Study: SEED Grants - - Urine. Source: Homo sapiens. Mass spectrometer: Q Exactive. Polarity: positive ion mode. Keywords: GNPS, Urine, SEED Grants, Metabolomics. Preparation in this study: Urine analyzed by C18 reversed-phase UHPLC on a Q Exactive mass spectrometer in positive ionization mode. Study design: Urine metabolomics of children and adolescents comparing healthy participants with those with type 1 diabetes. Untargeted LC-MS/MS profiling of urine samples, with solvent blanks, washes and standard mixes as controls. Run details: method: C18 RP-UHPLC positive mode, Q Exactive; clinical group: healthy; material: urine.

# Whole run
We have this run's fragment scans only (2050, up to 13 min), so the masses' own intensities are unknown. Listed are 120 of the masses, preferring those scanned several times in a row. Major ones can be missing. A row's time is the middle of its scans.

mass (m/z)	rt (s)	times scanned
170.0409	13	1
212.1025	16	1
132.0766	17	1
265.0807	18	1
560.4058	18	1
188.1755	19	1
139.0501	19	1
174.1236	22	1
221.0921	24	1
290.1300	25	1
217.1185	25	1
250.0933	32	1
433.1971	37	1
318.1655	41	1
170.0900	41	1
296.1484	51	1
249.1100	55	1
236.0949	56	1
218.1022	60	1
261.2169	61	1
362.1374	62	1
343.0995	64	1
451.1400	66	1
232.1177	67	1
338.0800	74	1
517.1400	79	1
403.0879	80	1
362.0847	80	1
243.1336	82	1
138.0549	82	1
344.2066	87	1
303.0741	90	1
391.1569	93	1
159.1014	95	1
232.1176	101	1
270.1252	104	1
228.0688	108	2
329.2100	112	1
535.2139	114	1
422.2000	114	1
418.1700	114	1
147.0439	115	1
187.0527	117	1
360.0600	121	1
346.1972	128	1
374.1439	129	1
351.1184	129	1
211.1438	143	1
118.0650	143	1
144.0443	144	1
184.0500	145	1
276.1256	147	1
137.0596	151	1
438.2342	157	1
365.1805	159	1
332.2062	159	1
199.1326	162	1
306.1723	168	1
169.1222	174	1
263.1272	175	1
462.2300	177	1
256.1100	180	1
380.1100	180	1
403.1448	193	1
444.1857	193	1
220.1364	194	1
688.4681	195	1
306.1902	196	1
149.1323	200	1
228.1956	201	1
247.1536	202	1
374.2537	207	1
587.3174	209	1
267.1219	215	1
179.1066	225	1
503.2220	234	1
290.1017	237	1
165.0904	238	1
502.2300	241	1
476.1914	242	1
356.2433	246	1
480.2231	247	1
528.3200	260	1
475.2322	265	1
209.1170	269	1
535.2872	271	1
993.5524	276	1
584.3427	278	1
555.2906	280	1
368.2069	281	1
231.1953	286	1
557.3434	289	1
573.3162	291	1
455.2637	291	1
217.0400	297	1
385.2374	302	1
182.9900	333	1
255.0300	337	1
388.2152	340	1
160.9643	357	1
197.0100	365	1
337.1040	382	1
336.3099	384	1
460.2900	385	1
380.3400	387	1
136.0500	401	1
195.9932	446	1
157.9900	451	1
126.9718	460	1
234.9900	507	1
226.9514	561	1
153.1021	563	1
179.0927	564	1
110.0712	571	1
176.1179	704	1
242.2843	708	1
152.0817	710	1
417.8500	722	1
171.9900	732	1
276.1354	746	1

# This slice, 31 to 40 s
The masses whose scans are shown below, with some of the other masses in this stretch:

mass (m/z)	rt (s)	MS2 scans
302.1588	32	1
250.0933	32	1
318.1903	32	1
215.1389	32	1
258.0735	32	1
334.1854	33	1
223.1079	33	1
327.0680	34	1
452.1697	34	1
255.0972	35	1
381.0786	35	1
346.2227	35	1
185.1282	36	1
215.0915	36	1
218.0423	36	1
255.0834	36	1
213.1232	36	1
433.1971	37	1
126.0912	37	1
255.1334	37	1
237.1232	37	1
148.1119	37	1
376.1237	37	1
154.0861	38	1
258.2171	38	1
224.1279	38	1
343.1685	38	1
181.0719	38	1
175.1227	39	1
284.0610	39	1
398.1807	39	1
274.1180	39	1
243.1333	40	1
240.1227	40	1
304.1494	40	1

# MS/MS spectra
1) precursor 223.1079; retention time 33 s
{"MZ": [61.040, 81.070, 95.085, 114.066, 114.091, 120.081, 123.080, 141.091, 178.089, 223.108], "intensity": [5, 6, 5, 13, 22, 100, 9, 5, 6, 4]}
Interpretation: Likely formula C11H14N2O3 ([M+H]+, ion C11H15N2O3+). Likely class: Carboxylic acids and derivatives.
Fragment ions: 223.108 C11H15N2O3+ precursor; 141.091 C8H13O2+ (loss of C3H2N2O); 123.080 C8H11O+ (loss of C3H4N2O2); 120.081 C8H10N+ (loss of C3H5NO3); 114.091 C6H12NO+ (loss of C5H3NO2); 95.085 C7H11+ (loss of C4H4N2O3); 81.070 C6H9+ (loss of C5H6N2O3)

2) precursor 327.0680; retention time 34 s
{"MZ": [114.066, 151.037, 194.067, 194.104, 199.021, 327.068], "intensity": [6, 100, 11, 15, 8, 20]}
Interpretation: Likely formula C12H16O9 ([M+Na]+, ion C12H16NaO9+).
Fragment ions: 327.068 C12H16NaO9+ precursor; 199.021 C6H8NaO6+ (loss of C6H8O3); 151.037 C6H8NaO3+ (loss of C6H8O6)
Possible structures for C12H16O9 [M+Na]+ (probability): 11% CC1=C(OC2OC(C(=O)O)C(O)C(O)C2O)C(=O)C(C)O1 (in silico); 89% other

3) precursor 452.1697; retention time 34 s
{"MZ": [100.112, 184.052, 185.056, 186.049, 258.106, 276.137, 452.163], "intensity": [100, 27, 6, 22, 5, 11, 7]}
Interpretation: Neutral losses: C6H8O6 to 276.137. Small ions: 100.112 C6H14N+. Tentative formulas, best first: C17H30N3O9S+, score 0.11. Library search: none.

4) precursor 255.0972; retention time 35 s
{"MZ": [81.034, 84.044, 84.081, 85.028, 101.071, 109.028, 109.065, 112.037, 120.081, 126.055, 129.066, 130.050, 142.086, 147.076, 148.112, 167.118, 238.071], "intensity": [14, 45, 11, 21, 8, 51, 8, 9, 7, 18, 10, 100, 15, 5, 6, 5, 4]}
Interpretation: The ion is C11H15N2O5+. Likely class: Carboxylic acids and derivatives.
Fragment ions: 238.071 C11H12NO5+ (loss of NH3); 167.118 C9H15N2O+ (loss of C2O4); 148.112 C10H14N+ (loss of CHNO5); 147.076 C5H11N2O3+ (loss of C6H4O2); 142.086 C7H12NO2+ (loss of C4H3NO3); 130.050 C5H8NO3+ (loss of C6H7NO2); 129.066 C5H9N2O2+ (loss of C6H6O3); 126.055 C6H8NO2+ (loss of C5H7NO3); 120.081 C8H10N+ (loss of C3H5NO5); 109.065 C7H9O+ (loss of C4H6N2O4); 109.028 C6H5O2+ (loss of C5H10N2O3); 101.071 C4H9N2O+ (loss of C7H6O4); 85.028 C4H5O2+ (loss of C7H10N2O3); 84.081 C5H10N+ (loss of C6H5NO5); 84.044 C4H6NO+ (loss of C7H9NO4); 81.034 C5H5O+ (loss of C6H10N2O4)

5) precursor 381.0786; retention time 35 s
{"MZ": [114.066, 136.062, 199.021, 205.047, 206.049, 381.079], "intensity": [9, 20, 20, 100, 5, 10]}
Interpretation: Likely formula C15H18O10 ([M+Na]+, ion C15H18NaO10+).
Fragment ions: 381.079 C15H18NaO10+ precursor; 205.047 C9H10NaO4+ (loss of C6H8O6); 199.021 C6H8NaO6+ (loss of C9H10O4)

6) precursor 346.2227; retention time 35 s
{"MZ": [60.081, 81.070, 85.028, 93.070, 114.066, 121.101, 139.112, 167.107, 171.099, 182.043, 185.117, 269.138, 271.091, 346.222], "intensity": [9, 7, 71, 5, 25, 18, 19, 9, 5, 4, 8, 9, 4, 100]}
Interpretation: CAR 10:1;O2, C17H31NO6, [M+H]+; acylcarnitine by its class-specific fragments.
Fragment ions: 346.222 C17H32NO6+ precursor; 269.138 C14H21O5+; 185.117 C10H17O3+ (loss of C7H15NO3); 167.107 C10H15O2+ (loss of C7H17NO4); 139.112 C9H15O+; 121.101 C9H13+; 93.070 C7H9+; 85.028 C4H5O2+; 81.070 C6H9+; 60.081 C3H10N+

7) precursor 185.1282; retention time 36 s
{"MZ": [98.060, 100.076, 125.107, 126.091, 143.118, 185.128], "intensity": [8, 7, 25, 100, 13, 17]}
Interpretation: The ion is C9H17N2O2+.
Fragment ions: 185.128 C9H17N2O2+ precursor; 143.118 C7H15N2O+ (loss of C2H2O); 126.091 C7H12NO+ (loss of C2H5NO); 125.107 C7H13N2+ (loss of C2H4O2); 100.076 C5H10NO+ (loss of C4H7NO); 98.060 C5H8NO+ (loss of C4H9NO)

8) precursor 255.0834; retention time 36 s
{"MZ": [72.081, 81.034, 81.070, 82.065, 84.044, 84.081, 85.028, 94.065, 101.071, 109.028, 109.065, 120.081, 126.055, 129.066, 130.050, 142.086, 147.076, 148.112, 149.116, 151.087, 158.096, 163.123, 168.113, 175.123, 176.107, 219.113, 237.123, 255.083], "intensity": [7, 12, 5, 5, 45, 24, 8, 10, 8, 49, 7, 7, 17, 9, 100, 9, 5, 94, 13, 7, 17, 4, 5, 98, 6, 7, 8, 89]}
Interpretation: Small ions: 151.087 C8H11N2O+, 130.050 C5H8NO3+, 129.066 C5H9N2O2+, 126.055 C6H8NO2+, 120.081 C8H10N+, 109.065 C7H9O+, 101.071 C4H9N2O+, 94.065 C6H8N+, 85.028 C4H5O2+, 84.081 C5H10N+, 84.044 C4H6NO+, 82.065 C5H8N+, 81.034 C5H5O+. Formula: undetermined. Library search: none.

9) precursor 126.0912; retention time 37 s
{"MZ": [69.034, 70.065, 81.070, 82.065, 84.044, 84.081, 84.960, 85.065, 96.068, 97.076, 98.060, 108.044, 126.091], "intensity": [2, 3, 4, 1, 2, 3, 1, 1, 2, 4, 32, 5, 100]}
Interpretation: The ion is C7H12NO+. Possibly formed in the source.
Fragment ions: 126.091 C7H12NO+ precursor; 98.060 C5H8NO+ (loss of C2H4); 85.065 C5H9O+ (loss of C2H3N); 84.081 C5H10N+ (loss of C2H2O); 84.044 C4H6NO+ (loss of C3H6); 82.065 C5H8N+ (loss of C2H4O); 81.070 C6H9+ (loss of CH3NO); 70.065 C4H8N+ (loss of C3H4O); 69.034 C4H5O+ (loss of C3H7N)

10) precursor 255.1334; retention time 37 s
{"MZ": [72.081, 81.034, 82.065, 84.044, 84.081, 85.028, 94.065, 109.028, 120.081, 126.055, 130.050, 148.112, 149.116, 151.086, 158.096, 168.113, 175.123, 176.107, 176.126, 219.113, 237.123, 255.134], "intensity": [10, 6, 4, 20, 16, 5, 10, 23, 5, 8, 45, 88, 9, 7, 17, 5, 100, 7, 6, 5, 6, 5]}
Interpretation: Likely formula C12H18N2O4 ([M+H]+, ion C12H19N2O4+).
Fragment ions: 255.134 C12H19N2O4+ precursor; 237.123 C12H17N2O3+ (loss of H2O); 219.113 C12H15N2O2+ (loss of 2 H2O); 176.107 C11H14NO+ (loss of CH5NO3); 175.123 C11H15N2+ (loss of CH4O4); 158.096 C11H12N+; 151.086 C8H11N2O+ (loss of C4H8O3); 148.112 C10H14N+ (loss of C2H5NO4); 130.050 C5H8NO3+ (loss of C7H11NO); 126.055 C6H8NO2+ (loss of C6H11NO2); 120.081 C8H10N+ (loss of C4H9NO4); 109.028 C6H5O2+ (loss of C6H14N2O2); 94.065 C6H8N+ (loss of C6H11NO4); 85.028 C4H5O2+ (loss of C8H14N2O2); 84.081 C5H10N+ (loss of C7H9NO4); 84.044 C4H6NO+ (loss of C8H13NO3); 82.065 C5H8N+ (loss of C7H11NO4); 81.034 C5H5O+ (loss of C7H14N2O3); 72.081 C4H10N+ (loss of C8H9NO4)
Possible structures for C12H18N2O4 [M+H]+ (probability): 21% pyrraline, NC(CCCCn1c(C=O)ccc1CO)C(=O)O; 3% CCC=CC=CC(=O)NC(CCC(N)=O)C(=O)O (in silico); 76% other

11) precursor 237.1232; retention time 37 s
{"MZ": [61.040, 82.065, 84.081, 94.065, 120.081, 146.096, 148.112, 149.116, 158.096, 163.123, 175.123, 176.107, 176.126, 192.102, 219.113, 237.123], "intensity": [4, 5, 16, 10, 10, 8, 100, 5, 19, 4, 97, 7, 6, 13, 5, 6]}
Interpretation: Appears at about the same time as scan 10, and together they fit one molecule, C12H18N2O4, as [M+H]+ there and [M+H-H2O]+ here. The ion is then C12H17N2O3+.
Fragment ions: 237.123 C12H17N2O3+ precursor; 219.113 C12H15N2O2+ (loss of H2O); 192.102 C11H14NO2+ (loss of CH3NO); 176.107 C11H14NO+ (loss of CH3NO2); 175.123 C11H15N2+ (loss of CH2O3); 163.123 C10H15N2+ (loss of C2H2O3); 158.096 C11H12N+ (loss of CH5NO3); 148.112 C10H14N+ (loss of C2H3NO3); 146.096 C10H12N+ (loss of C2H5NO3); 120.081 C8H10N+ (loss of C4H7NO3); 94.065 C6H8N+ (loss of C6H9NO3); 84.081 C5H10N+ (loss of C7H7NO3); 82.065 C5H8N+ (loss of C7H9NO3)
Possible structures for C12H18N2O4 [M+H-H2O]+ (probability): 25% pyrraline, NC(CCCCn1c(C=O)ccc1CO)C(=O)O; 75% other

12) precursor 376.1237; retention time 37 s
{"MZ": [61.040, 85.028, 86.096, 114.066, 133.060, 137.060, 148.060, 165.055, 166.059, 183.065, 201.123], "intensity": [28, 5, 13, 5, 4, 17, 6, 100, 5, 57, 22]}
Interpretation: Elutes with scan 5, and together they fit one molecule, C15H18O10, as [M+Na]+ there and [M+NH4]+ here. That would make the ion C15H22NO10+.
Fragment ions: 183.065 C9H11O4+ (loss of C6H11NO6); 165.055 C9H9O3+; 137.060 C8H9O2+; 85.028 C4H5O2+

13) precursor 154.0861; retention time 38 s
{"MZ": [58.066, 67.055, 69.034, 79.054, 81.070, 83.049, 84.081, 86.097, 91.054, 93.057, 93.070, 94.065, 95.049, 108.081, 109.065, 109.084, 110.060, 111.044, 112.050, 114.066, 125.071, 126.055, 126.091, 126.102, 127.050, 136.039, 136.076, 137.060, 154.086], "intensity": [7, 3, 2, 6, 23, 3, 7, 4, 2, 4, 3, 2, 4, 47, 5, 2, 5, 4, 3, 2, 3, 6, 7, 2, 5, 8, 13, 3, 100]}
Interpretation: The ion is C8H12NO2+.
Fragment ions: 154.086 C8H12NO2+ precursor; 137.060 C8H9O2+ (loss of NH3); 136.076 C8H10NO+ (loss of H2O); 126.091 C7H12NO+ (loss of CO); 126.055 C6H8NO2+ (loss of C2H4); 111.044 C6H7O2+ (loss of C2H5N); 110.060 C6H8NO+ (loss of C2H4O); 109.065 C7H9O+ (loss of CH3NO); 108.081 C7H10N+ (loss of CH2O2); 95.049 C6H7O+ (loss of C2H5NO); 94.065 C6H8N+ (loss of C2H4O2); 93.070 C7H9+ (loss of CH3NO2); 91.054 C7H7+ (loss of CH5NO2); 84.081 C5H10N+ (loss of C3H2O2); 83.049 C5H7O+ (loss of C3H5NO); 81.070 C6H9+ (loss of C2H3NO2); 79.054 C6H7+ (loss of C2H5NO2); 69.034 C4H5O+ (loss of C4H7NO); 67.055 C5H7+ (loss of C3H5NO2); 58.066 C3H8N+ (loss of C5H4O2)

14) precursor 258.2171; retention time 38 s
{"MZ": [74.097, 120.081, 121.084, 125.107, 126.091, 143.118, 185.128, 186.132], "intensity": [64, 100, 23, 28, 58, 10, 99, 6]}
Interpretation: Small ions: 143.118 C7H15N2O+, 126.091 C7H12NO+, 125.107 C7H13N2+, 74.097 C4H12N+. Tentative formulas, best first: C13H28N3O2+, score 0.39. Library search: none.

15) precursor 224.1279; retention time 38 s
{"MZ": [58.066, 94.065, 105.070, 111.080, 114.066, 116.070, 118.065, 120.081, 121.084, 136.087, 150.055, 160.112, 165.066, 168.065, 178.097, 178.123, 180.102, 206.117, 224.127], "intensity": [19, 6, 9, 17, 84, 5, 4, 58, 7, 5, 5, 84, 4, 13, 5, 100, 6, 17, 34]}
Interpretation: The ion is C12H18NO3+.
Fragment ions: 224.127 C12H18NO3+ precursor; 206.117 C12H16NO2+ (loss of H2O); 180.102 C10H14NO2+ (loss of C2H4O); 178.123 C11H16NO+ (loss of CH2O2); 168.065 C8H10NO3+ (loss of C4H8); 160.112 C11H14N+ (loss of CH2O2 + H2O); 150.055 C8H8NO2+ (loss of C4H10O); 120.081 C8H10N+ (loss of C4H8O3); 118.065 C8H8N+ (loss of C4H10O3); 111.080 C7H11O+ (loss of C5H7NO2); 105.070 C8H9+ (loss of C4H9NO3); 94.065 C6H8N+ (loss of C6H10O3); 58.066 C3H8N+ (loss of C9H10O3)

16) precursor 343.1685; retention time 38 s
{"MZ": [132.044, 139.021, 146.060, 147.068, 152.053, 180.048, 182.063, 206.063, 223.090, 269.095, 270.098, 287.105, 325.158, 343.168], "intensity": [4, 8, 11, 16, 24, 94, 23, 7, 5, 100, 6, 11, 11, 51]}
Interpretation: Likely formula C16H26N2O4S ([M+H]+, ion C16H27N2O4S+).
Fragment ions: 343.168 C16H27N2O4S+ precursor; 325.158 C16H25N2O3S+ (loss of H2O); 287.105 C12H19N2O4S+ (loss of C4H8); 269.095 C12H17N2O3S+ (loss of C4H10O); 223.090 C11H15N2OS+ (loss of C5H12O3); 182.063 C9H12NOS+ (loss of C7H15NO3); 180.048 C9H10NOS+ (loss of C7H17NO3); 152.053 C8H10NS+ (loss of C8H17NO4); 147.068 C9H9NO+•; 146.060 C9H8NO+; 139.021 C7H7OS+; 132.044 C8H6NO+

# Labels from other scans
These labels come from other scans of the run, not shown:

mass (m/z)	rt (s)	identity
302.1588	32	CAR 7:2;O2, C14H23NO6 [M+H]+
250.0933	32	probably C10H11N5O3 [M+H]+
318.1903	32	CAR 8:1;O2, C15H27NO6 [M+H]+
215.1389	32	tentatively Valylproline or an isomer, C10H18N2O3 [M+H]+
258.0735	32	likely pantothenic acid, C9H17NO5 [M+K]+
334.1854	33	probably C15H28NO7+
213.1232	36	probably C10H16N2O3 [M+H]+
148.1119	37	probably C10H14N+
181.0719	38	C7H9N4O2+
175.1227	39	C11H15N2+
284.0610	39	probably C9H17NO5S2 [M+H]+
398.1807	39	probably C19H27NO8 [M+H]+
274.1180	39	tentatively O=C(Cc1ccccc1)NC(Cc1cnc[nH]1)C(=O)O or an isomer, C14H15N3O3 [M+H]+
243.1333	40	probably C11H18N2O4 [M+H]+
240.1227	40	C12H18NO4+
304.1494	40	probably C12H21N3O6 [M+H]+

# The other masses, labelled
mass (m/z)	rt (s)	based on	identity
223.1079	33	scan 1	probably C11H14N2O3 [M+H]+
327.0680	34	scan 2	probably C12H16O9 [M+Na]+
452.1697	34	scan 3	no label
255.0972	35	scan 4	C11H15N2O5+
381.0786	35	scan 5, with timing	probably [M+Na]+ of the molecule that gives 376.1237 (C15H18O10)
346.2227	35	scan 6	CAR 10:1;O2, C17H31NO6 [M+H]+
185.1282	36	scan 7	C9H17N2O2+
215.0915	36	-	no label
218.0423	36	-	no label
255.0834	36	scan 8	no label
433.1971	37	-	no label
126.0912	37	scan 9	C7H12NO+
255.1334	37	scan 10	probably C12H18N2O4 [M+H]+
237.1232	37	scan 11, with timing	probably [M+H-H2O]+ of the molecule that gives 255.1334 (C12H18N2O4)
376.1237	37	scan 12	probably C15H18O10 [M+NH4]+
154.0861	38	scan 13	C8H12NO2+
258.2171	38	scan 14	no label
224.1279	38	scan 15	C12H18NO3+
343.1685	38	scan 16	probably C16H26N2O4S [M+H]+

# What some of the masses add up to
- At 37 s, 2 masses probably come from one molecule, C12H18N2O4: 255.1334 [M+H]+ and 237.1232 [M+H-H2O]+.
- At 37 s, 2 masses probably come from one molecule, C15H18O10: 376.1237 [M+NH4]+ and 381.0786 [M+Na]+.